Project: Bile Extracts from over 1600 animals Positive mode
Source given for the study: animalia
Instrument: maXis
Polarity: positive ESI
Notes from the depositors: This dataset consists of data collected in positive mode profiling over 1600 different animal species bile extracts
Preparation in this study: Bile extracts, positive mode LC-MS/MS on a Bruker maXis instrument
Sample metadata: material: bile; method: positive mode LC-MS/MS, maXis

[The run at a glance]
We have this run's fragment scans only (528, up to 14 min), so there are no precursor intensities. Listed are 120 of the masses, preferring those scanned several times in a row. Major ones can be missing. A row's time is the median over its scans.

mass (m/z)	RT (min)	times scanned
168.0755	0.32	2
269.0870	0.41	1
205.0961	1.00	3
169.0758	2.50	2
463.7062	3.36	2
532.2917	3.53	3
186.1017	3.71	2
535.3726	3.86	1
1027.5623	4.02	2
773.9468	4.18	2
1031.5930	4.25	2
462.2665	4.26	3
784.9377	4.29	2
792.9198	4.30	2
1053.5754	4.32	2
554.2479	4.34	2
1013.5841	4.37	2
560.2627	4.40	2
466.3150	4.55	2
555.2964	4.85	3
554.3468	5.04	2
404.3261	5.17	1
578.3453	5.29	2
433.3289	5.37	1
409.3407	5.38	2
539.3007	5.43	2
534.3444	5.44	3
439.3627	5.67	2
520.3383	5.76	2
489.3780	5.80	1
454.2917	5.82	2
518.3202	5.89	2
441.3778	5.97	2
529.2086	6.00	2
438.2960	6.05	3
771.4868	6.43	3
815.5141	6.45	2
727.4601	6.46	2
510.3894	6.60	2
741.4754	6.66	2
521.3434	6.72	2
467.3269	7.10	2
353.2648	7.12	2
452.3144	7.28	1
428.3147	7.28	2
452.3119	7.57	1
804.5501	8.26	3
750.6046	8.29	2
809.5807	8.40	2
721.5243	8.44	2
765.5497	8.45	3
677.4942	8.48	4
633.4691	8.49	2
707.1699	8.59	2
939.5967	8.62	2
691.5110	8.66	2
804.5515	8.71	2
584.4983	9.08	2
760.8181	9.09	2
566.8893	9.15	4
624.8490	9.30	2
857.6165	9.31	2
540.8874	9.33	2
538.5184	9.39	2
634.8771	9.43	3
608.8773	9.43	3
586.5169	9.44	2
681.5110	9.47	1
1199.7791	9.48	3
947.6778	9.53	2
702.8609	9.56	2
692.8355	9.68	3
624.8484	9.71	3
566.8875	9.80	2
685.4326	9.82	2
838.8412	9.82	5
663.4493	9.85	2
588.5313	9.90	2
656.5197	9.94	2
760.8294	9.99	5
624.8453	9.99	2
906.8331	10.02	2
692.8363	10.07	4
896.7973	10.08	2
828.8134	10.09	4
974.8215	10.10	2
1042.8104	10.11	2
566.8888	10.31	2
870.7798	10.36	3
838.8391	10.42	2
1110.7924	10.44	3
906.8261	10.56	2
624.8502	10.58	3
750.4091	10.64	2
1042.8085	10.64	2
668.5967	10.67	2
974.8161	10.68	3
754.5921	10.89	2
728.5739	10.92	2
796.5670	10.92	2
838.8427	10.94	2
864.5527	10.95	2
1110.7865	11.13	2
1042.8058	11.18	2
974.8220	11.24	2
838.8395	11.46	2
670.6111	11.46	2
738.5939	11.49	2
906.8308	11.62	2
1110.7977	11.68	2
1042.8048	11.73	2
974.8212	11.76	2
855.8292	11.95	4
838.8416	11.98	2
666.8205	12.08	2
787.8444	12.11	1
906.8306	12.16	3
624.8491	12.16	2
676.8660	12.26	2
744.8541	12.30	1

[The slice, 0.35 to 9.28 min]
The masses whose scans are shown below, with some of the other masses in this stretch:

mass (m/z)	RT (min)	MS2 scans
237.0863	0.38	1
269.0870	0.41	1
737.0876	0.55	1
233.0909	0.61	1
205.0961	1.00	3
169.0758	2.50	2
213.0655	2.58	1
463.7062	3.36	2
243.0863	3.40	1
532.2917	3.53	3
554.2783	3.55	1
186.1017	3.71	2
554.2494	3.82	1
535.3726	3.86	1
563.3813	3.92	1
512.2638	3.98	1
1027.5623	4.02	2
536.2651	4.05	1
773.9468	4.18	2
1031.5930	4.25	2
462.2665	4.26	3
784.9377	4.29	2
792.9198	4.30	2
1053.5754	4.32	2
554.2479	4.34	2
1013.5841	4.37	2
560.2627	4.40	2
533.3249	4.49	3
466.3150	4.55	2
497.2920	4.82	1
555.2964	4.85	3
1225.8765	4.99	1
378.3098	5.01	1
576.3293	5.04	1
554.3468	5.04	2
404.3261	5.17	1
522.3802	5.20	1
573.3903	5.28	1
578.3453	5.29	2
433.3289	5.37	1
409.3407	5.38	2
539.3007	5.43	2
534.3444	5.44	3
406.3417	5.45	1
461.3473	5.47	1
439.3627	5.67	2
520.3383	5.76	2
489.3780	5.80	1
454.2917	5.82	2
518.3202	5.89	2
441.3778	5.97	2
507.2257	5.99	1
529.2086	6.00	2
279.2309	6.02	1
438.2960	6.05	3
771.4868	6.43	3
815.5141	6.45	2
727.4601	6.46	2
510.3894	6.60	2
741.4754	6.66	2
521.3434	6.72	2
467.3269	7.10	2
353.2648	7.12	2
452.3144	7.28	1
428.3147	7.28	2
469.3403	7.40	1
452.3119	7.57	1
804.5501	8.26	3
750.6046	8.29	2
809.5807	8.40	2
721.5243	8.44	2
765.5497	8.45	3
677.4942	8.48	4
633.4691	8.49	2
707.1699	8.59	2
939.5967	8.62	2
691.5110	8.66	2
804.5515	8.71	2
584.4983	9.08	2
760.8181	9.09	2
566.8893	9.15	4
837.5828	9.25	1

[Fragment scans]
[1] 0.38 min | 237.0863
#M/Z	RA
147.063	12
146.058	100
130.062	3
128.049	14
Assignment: Ion C11H13N2O4+, likely [M+H]+ of C11H12N2O4; structure open. Confidence 0.73.
Candidates for C11H12N2O4 [M+H]+, with the chance of each: 3-(3-hydroxy-2-oxo-2,3-dihydro-1H-indol-3-yl)-alanine, NC(CC1(O)C(=O)Nc2ccccc21)C(=O)O: 22% | Formylkynurenine, NC(CC(=O)c1ccccc1NC=O)C(=O)O: 11% | not listed: 67%

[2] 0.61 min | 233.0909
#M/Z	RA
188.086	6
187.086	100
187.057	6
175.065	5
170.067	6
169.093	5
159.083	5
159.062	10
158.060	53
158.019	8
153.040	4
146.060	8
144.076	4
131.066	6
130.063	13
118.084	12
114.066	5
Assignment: Ion C12H13N2O3+, likely [M+H]+ of C12H12N2O3; structure open. Confidence 0.92.
Candidates for C12H12N2O3 [M+H]+, with the chance of each: 2-oxospiro[1H-indole-3,4'-pyrrolidine]-2'-carboxylic acid, O=C(O)C1CC2(CN1)C(=O)Nc1ccccc12: 46% | O=C(O)C1CCC2Nc3ccccc3C(=O)N21: 23% | not listed: 31%

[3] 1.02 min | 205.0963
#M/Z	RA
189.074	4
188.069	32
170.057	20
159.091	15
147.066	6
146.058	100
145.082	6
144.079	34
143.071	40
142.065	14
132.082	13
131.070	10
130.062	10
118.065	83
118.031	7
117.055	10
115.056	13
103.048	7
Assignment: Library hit: Tryptophan; C11H12N2O2; [M+H]+; NC(Cc1c[nH]c2ccccc12)C(=O)O.

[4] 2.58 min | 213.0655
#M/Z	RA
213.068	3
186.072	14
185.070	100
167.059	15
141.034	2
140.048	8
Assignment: Ion C12H9N2O2+, likely [M+H]+ of C12H8N2O2; structure open. Confidence 1.00.
Candidates for C12H8N2O2 [M+H]+, with the chance of each: 9H-pyrido[3,4-b]indole-3-carboxylic acid, O=C(O)c1cc2c(cn1)[nH]c1ccccc12: 24% | 1,6-Phenazinediol, O=c1cccc2[nH]c3c(O)cccc3nc1-2: 5% | not listed: 71%

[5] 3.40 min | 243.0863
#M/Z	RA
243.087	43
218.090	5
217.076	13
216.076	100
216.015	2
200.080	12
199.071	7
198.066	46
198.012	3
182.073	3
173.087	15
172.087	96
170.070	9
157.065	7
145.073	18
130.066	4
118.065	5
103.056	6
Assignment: [M+H]+ of lumichrome (C12H10N4O2); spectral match. Cc1cc2nc3[nH]c(=O)[nH]c(=O)c3nc2cc1C

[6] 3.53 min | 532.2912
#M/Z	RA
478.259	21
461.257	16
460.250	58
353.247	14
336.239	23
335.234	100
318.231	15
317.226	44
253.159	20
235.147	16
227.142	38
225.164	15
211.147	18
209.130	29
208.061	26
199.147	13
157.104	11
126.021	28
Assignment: Ion C26H46NO8S+, likely [M+H]+ of C26H45NO8S; structure open. Confidence 0.99. Likely class: Steroids and steroid derivatives.
Candidates for C26H45NO8S [M+H]+, with the chance of each: CC(CCC(=O)NCCS(=O)(=O)O)C1CCC2(O)C3C(O)CC4CC(O)CC(O)C4(C)C3CCC12C: 4% | CC(CCC(=O)NCCS(=O)(=O)O)C1CCC2C3C(O)C(O)C4CC(O)CCC4(C)C3CC(O)C12C (in silico): 3% | CC(CCC(=O)NCCS(=O)(=O)O)C1CCC2C3C(O)CC4CC(O)CC(O)C4(C)C3CC(O)C12C (in silico): 3% | not listed: 90%

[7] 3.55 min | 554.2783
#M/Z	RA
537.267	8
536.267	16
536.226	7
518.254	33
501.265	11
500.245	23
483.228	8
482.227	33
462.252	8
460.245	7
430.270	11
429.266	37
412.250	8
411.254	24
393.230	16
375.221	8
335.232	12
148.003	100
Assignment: Ion C26H45NNaO8S+, likely [M+Na]+ of C26H45NO8S; structure open. Confidence 0.92.
Candidates for C26H45NO8S [M+Na]+, with the chance of each: CC(CCC(=O)NCCS(=O)(=O)O)C1CCC2C3C(O)C(O)C4CC(O)CCC4(C)C3CC(O)C12C (in silico): 8% | CC(CCC(=O)NCCS(=O)(=O)O)C1CCC2C3C(O)CC4C(O)C(O)CCC4(C)C3CC(O)C12C: 4% | not listed: 88%

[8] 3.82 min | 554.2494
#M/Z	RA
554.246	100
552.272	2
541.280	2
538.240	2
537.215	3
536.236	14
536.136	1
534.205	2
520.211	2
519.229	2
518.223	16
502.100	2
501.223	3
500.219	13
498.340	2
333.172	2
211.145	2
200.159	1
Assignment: Best formula C27H32FN7O5 as [M+H]+; not identified further.

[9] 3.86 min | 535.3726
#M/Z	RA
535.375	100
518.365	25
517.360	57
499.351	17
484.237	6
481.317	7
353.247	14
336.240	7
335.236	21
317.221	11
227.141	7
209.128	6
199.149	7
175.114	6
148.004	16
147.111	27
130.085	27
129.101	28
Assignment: Ion C30H51N2O6+, likely [M+H]+ of C30H50N2O6; structure open. Confidence 0.92.
Candidates for C30H50N2O6 [M+H]+, with the chance of each: CC(CCC(=O)NC(CCCCN)C(=O)O)C1CCC2C3C(=O)CC4CC(O)CCC4(C)C3CC(O)C12C (in silico): 18% | not listed: 82%

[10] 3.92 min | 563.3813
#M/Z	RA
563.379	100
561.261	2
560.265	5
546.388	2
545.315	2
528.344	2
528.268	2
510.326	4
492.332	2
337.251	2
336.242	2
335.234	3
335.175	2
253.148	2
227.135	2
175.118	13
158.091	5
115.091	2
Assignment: Neutral losses: H2O + NH3 to 528.344. Ion C30H51N4O6+, likely [M+H]+ of C30H50N4O6; structure open. This scan alone may not settle the call. Confidence 0.81.
Candidates for C30H50N4O6 [M+H]+, with the chance of each: CC(CCC(=O)NC(CCCNC(=N)N)C(=O)O)C1CCC2C3C(O)CC4CC(=O)CCC4(C)C3CC(O)C12C (in silico): 10% | not listed: 90%

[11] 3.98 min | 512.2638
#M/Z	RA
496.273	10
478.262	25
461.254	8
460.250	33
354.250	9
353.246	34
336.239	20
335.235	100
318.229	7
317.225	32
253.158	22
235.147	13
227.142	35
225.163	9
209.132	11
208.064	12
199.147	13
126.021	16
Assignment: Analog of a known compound (CC(CCC(=O)NCCS(=O)(=O)O)C1CCC2C3C(O)CC4CC(=O)CCC4(C)C3CC(O)C12C); mass difference -2.0157, -H2. Formula C26H41NO7S, [M+H]+. Probably two fewer hydrogens (one more ring or double bond); the site is not known.

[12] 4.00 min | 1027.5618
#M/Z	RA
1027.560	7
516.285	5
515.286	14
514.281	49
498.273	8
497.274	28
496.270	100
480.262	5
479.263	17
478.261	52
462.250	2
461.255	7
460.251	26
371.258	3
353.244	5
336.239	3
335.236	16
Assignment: Ion formula C52H87N2O14S2+; adduct and structure open. Confidence 0.99. Likely class: Steroids and steroid derivatives.

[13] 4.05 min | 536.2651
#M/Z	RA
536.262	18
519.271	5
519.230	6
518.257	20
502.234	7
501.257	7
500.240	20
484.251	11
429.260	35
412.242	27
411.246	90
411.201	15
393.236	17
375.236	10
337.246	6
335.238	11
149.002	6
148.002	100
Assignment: Ion C26H43NNaO7S+, likely [M+Na]+ of C26H43NO7S; structure open. Confidence 0.95. Likely class: Steroids and steroid derivatives.

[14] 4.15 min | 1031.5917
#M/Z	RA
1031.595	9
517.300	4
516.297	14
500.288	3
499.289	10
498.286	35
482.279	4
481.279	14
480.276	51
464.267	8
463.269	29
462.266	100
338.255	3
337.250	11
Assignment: Ion formula C52H91N2O14S2+; adduct and structure open. Confidence 1.00.

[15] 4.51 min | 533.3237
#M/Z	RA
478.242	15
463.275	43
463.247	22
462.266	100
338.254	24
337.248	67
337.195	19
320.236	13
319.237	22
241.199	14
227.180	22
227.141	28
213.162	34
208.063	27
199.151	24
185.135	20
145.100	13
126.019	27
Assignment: C26H45NO7S, [M+NH4]+: Taurocholic acid or an isomer (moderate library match). C(CNC(=O)CCC(C)C1CCC2C3C(O)CC4CC(O)CCC4(C)C3CC(O)C12C)S(=O)(=O)O

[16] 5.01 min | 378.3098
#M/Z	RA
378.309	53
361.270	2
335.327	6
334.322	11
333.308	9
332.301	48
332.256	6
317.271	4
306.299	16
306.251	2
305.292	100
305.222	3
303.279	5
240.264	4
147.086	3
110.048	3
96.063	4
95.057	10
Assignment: Ion C22H40N3O2+, likely [M+H]+ of C22H39N3O2; structure open. Confidence 0.95.
Candidates for C22H39N3O2 [M+H]+, with the chance of each: CCCCCCCCCCCCCCCC1NC(C(=O)O)Cc2[nH]cnc21 (in silico): 19% | not listed: 81%

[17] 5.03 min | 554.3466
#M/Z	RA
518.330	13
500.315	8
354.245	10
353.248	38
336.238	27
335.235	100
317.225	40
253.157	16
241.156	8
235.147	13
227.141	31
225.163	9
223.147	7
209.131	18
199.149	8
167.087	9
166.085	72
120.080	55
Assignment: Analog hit: Phe-gMCA | CC(CCC(=O)NC(Cc1ccccc1)C(=O)O)C1CCC2C3C(O)C(O)C4CC(O)CCC4(C)C3CCC12C | [M+H]+ | delta -2.0157 | -H2. So [M+H]+ of C33H47NO6. The scaffold is a hypothesis.

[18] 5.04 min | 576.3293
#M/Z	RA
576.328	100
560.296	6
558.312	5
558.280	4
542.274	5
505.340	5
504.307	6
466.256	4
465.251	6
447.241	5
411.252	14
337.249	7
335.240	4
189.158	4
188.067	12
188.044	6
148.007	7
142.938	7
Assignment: Appears at about the same time as scan 17, and the two masses fit one molecule, C33H47NO6, as [M+H]+ there and [M+Na]+ here. That would make the ion C33H47NNaO6+.

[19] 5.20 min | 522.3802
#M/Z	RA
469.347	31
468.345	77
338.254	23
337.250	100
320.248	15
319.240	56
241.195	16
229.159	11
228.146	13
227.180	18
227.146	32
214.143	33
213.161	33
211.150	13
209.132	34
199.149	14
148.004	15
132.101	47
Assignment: Formula C30H51NO6, ion [M+H]+. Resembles Leucocholic acid (OC(=O)C(CC(C)C)NC(=O)CCC(C)C1CCC2C3C(O)CC4CC(O)CCC4(C)C3CC(O)C12C) but not peak for peak; possibly an isomer. Alternative with the same formula: Ile-CA (CCC(C)C(NC(=O)CCC(C)C1CCC2C3C(O)CC4CC(O)CCC4(C)C3CC(O)C12C)C(=O)O).

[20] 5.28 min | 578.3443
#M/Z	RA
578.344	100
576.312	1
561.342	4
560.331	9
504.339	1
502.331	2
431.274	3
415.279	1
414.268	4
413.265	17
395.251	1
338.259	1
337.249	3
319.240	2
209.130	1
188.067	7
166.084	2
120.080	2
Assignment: [M+Na]+, C33H49NO6, CC(CCC(=O)NC(Cc1ccccc1)C(=O)O)C1CCC2C3C(O)CC4CC(O)CCC4(C)C3CC(O)C12C, Phe-CA [level 2] Stereochemistry is not determined.

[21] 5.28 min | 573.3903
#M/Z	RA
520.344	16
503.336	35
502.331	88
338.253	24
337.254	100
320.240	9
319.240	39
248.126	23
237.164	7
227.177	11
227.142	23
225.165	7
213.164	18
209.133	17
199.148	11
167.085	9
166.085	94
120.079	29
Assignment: Appears at about the same time as scan 20, and together they fit one molecule, C33H49NO6, as [M+Na]+ there and [M+NH4]+ here. [M+NH4]+ of C33H49NO6. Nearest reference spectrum Phe-CA, CC(CCC(=O)NC(Cc1ccccc1)C(=O)O)C1CCC2C3C(O)CC4CC(O)CCC4(C)C3CC(O)C12C; the fit is partial, so an isomer is as likely.

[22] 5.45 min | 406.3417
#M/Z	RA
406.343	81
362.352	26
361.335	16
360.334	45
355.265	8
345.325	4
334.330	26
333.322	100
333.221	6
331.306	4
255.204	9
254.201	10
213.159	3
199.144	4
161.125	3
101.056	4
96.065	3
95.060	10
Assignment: Ion C24H44N3O2+, likely [M+H]+ of C24H43N3O2; structure open. Confidence 0.95.

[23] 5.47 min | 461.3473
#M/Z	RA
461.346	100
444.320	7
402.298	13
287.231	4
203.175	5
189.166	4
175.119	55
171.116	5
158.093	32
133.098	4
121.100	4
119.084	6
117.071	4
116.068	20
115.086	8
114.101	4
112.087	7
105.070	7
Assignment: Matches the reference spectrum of FA 20:4 amide of arginine: C26H44N4O3, ion [M+H]+.

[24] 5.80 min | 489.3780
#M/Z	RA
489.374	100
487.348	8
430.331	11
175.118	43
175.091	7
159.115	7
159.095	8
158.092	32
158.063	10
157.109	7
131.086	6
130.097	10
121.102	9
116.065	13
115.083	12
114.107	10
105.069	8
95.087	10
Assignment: Ion C28H49N4O3+, likely [M+H]+ of C28H48N4O3; structure open. Confidence 0.84.

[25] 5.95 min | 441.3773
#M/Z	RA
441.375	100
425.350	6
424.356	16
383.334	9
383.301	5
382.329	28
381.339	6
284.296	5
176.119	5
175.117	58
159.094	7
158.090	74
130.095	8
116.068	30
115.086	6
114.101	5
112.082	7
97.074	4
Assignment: Level 2: C24H48N4O3 | [M+H]+ | CCCCCCCCCCCCCCCCCC(=O)NC(CCCN=C(N)N)C(=O)O Chain, branch and double-bond positions are not determined.

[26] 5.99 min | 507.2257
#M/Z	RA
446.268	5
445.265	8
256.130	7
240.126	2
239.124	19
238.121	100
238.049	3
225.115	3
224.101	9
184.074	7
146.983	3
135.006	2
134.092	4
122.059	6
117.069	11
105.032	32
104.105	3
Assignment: Tentative: Asperphenamate (C32H30N2O4, [M+H]+), O=C(NC(COC(=O)C(Cc1ccccc1)NC(=O)c1ccccc1)Cc1ccccc1)c1ccccc1, or a close isomer.

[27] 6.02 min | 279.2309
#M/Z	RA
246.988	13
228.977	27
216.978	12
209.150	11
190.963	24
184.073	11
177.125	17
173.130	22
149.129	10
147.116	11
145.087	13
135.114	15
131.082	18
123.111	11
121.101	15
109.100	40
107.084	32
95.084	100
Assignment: Ion formula C18H31O2+; adduct and structure open. Confidence 0.99.

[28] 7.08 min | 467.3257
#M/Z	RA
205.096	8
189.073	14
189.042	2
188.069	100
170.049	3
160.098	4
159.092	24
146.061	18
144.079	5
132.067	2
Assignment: [M+H]+ of FA 18:2 amide of tryptophan, C29H42N2O3; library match, given at the level the spectrum supports. Double-bond position and branching are not determined.

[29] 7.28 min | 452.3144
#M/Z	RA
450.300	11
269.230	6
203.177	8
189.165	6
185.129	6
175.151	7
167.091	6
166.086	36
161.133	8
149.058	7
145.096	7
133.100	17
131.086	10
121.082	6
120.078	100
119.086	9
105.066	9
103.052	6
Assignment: C29H41NO3, [M+H]+: FA 20:4 amide of phenylalanine or an isomer (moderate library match).

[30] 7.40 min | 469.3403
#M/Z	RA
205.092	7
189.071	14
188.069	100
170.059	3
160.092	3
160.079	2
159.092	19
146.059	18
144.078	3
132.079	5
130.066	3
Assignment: Ion formula C29H45N2O3+; adduct and structure open. Confidence 1.00. Likely class: Carboxylic acids and derivatives.

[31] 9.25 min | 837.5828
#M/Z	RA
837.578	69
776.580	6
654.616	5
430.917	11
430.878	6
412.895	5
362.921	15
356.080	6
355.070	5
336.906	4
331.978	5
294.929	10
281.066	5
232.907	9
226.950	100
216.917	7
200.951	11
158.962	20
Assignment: Best ion formula, uncertain: C46H86KO10+. Another ion of the same compound would help confirm this. Much of the strong signal is not assigned to this ion.

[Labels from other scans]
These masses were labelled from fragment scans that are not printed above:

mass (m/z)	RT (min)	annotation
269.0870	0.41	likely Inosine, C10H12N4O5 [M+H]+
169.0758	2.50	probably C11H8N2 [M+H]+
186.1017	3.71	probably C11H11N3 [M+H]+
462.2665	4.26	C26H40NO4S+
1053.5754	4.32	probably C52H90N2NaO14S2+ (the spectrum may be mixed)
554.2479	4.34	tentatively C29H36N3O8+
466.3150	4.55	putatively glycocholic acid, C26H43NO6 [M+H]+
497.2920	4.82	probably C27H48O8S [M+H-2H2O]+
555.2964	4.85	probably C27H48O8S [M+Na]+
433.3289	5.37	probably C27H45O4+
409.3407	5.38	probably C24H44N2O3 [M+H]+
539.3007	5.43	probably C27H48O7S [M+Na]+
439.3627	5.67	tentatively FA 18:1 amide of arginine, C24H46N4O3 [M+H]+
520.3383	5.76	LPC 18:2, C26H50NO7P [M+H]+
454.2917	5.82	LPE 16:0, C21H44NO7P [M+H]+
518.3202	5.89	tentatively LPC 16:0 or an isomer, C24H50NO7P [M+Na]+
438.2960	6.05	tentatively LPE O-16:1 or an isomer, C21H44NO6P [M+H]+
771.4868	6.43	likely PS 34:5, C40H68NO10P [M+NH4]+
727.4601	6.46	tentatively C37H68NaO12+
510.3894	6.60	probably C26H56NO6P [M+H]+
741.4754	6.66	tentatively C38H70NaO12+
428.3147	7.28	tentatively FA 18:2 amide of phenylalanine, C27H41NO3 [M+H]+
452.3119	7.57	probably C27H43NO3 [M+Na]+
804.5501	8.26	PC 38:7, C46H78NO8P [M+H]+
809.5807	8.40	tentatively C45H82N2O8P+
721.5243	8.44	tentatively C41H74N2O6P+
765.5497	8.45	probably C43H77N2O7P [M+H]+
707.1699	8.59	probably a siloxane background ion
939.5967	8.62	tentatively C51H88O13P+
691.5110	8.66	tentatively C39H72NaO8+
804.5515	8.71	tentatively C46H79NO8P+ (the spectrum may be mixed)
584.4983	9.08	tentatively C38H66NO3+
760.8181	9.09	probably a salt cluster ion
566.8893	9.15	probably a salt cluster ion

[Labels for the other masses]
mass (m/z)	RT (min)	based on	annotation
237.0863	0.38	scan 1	probably C11H12N2O4 [M+H]+
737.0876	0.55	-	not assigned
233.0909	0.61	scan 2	probably C12H12N2O3 [M+H]+
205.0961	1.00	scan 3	putatively Tryptophan, C11H12N2O2 [M+H]+
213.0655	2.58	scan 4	probably C12H8N2O2 [M+H]+
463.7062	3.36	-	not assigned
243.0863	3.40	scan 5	putatively lumichrome, C12H10N4O2 [M+H]+
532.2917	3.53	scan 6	probably C26H45NO8S [M+H]+
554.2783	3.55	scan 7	probably C26H45NO8S [M+Na]+
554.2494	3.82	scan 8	probably C27H32FN7O5 [M+H]+
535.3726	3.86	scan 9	probably C30H50N2O6 [M+H]+
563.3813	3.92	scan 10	probably C30H50N4O6 [M+H]+
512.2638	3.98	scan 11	probably C26H41NO7S [M+H]+
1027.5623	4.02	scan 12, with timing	probably [2M+H]+ of the molecule that gives 536.2651 (C26H43NO7S)
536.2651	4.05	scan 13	probably C26H43NO7S [M+Na]+
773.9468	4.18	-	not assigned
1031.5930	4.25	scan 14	C52H91N2O14S2+
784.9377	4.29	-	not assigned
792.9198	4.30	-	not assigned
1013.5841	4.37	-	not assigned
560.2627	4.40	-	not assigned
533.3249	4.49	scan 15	tentatively Taurocholic acid or an isomer, C26H45NO7S [M+NH4]+
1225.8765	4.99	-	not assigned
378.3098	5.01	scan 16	probably C22H39N3O2 [M+H]+
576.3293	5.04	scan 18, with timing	probably [M+Na]+ of the molecule that gives 554.3468 (C33H47NO6)
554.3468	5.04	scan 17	probably C33H47NO6 [M+H]+
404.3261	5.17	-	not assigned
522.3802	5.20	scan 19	tentatively Leucocholic acid or an isomer, C30H51NO6 [M+H]+
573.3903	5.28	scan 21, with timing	probably [M+NH4]+ of the molecule that gives 578.3453 (putatively Phe-CA)
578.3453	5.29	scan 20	putatively Phe-CA, C33H49NO6 [M+Na]+
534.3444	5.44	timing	probably [M+NH4]+ of the molecule that gives 539.3007 (C27H48O7S)
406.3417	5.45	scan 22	probably C24H43N3O2 [M+H]+
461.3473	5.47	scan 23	putatively FA 20:4 amide of arginine, C26H44N4O3 [M+H]+
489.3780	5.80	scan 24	probably C28H48N4O3 [M+H]+
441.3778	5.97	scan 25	putatively CCCCCCCCCCCCCCCCCC(=O)NC(CCCN=C(N)N)C(=O)O or an isomer, C24H48N4O3 [M+H]+
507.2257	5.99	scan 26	tentatively Asperphenamate or an isomer, C32H30N2O4 [M+H]+
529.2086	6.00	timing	probably [M+Na]+ of the molecule that gives 507.2257 (tentatively Asperphenamate or an isomer)
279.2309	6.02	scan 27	C18H31O2+
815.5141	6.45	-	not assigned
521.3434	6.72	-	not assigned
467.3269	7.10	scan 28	putatively FA 18:2 amide of tryptophan, C29H42N2O3 [M+H]+
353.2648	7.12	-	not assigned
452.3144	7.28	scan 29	tentatively FA 20:4 amide of phenylalanine or an isomer, C29H41NO3 [M+H]+
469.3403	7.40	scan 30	C29H45N2O3+
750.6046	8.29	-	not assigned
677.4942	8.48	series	probably a PEG-type polymer or detergent, in a series with steps of C2H4O
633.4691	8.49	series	probably a PEG-type polymer or detergent, in a series with steps of C2H4O
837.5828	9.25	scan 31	tentatively C46H86KO10+ (the spectrum may be mixed)

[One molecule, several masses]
- At 4.05 min, 2 masses probably come from one molecule, C26H43NO7S: 536.2651 [M+Na]+ and 1027.5623 [2M+H]+.
- At 5.04 min, 2 masses probably come from one molecule, C33H47NO6: 554.3468 [M+H]+ and 576.3293 [M+Na]+.
- At 5.29 min, 2 masses probably come from one molecule, putatively Phe-CA (C33H49NO6): 578.3453 [M+Na]+ and 573.3903 [M+NH4]+.
- At 5.43 min, 2 masses probably come from one molecule, C27H48O7S: 539.3007 [M+Na]+ and 534.3444 [M+NH4]+.
- At 5.99 min, 2 masses probably come from one molecule, tentatively Asperphenamate or an isomer (C32H30N2O4): 507.2257 [M+H]+ and 529.2086 [M+Na]+.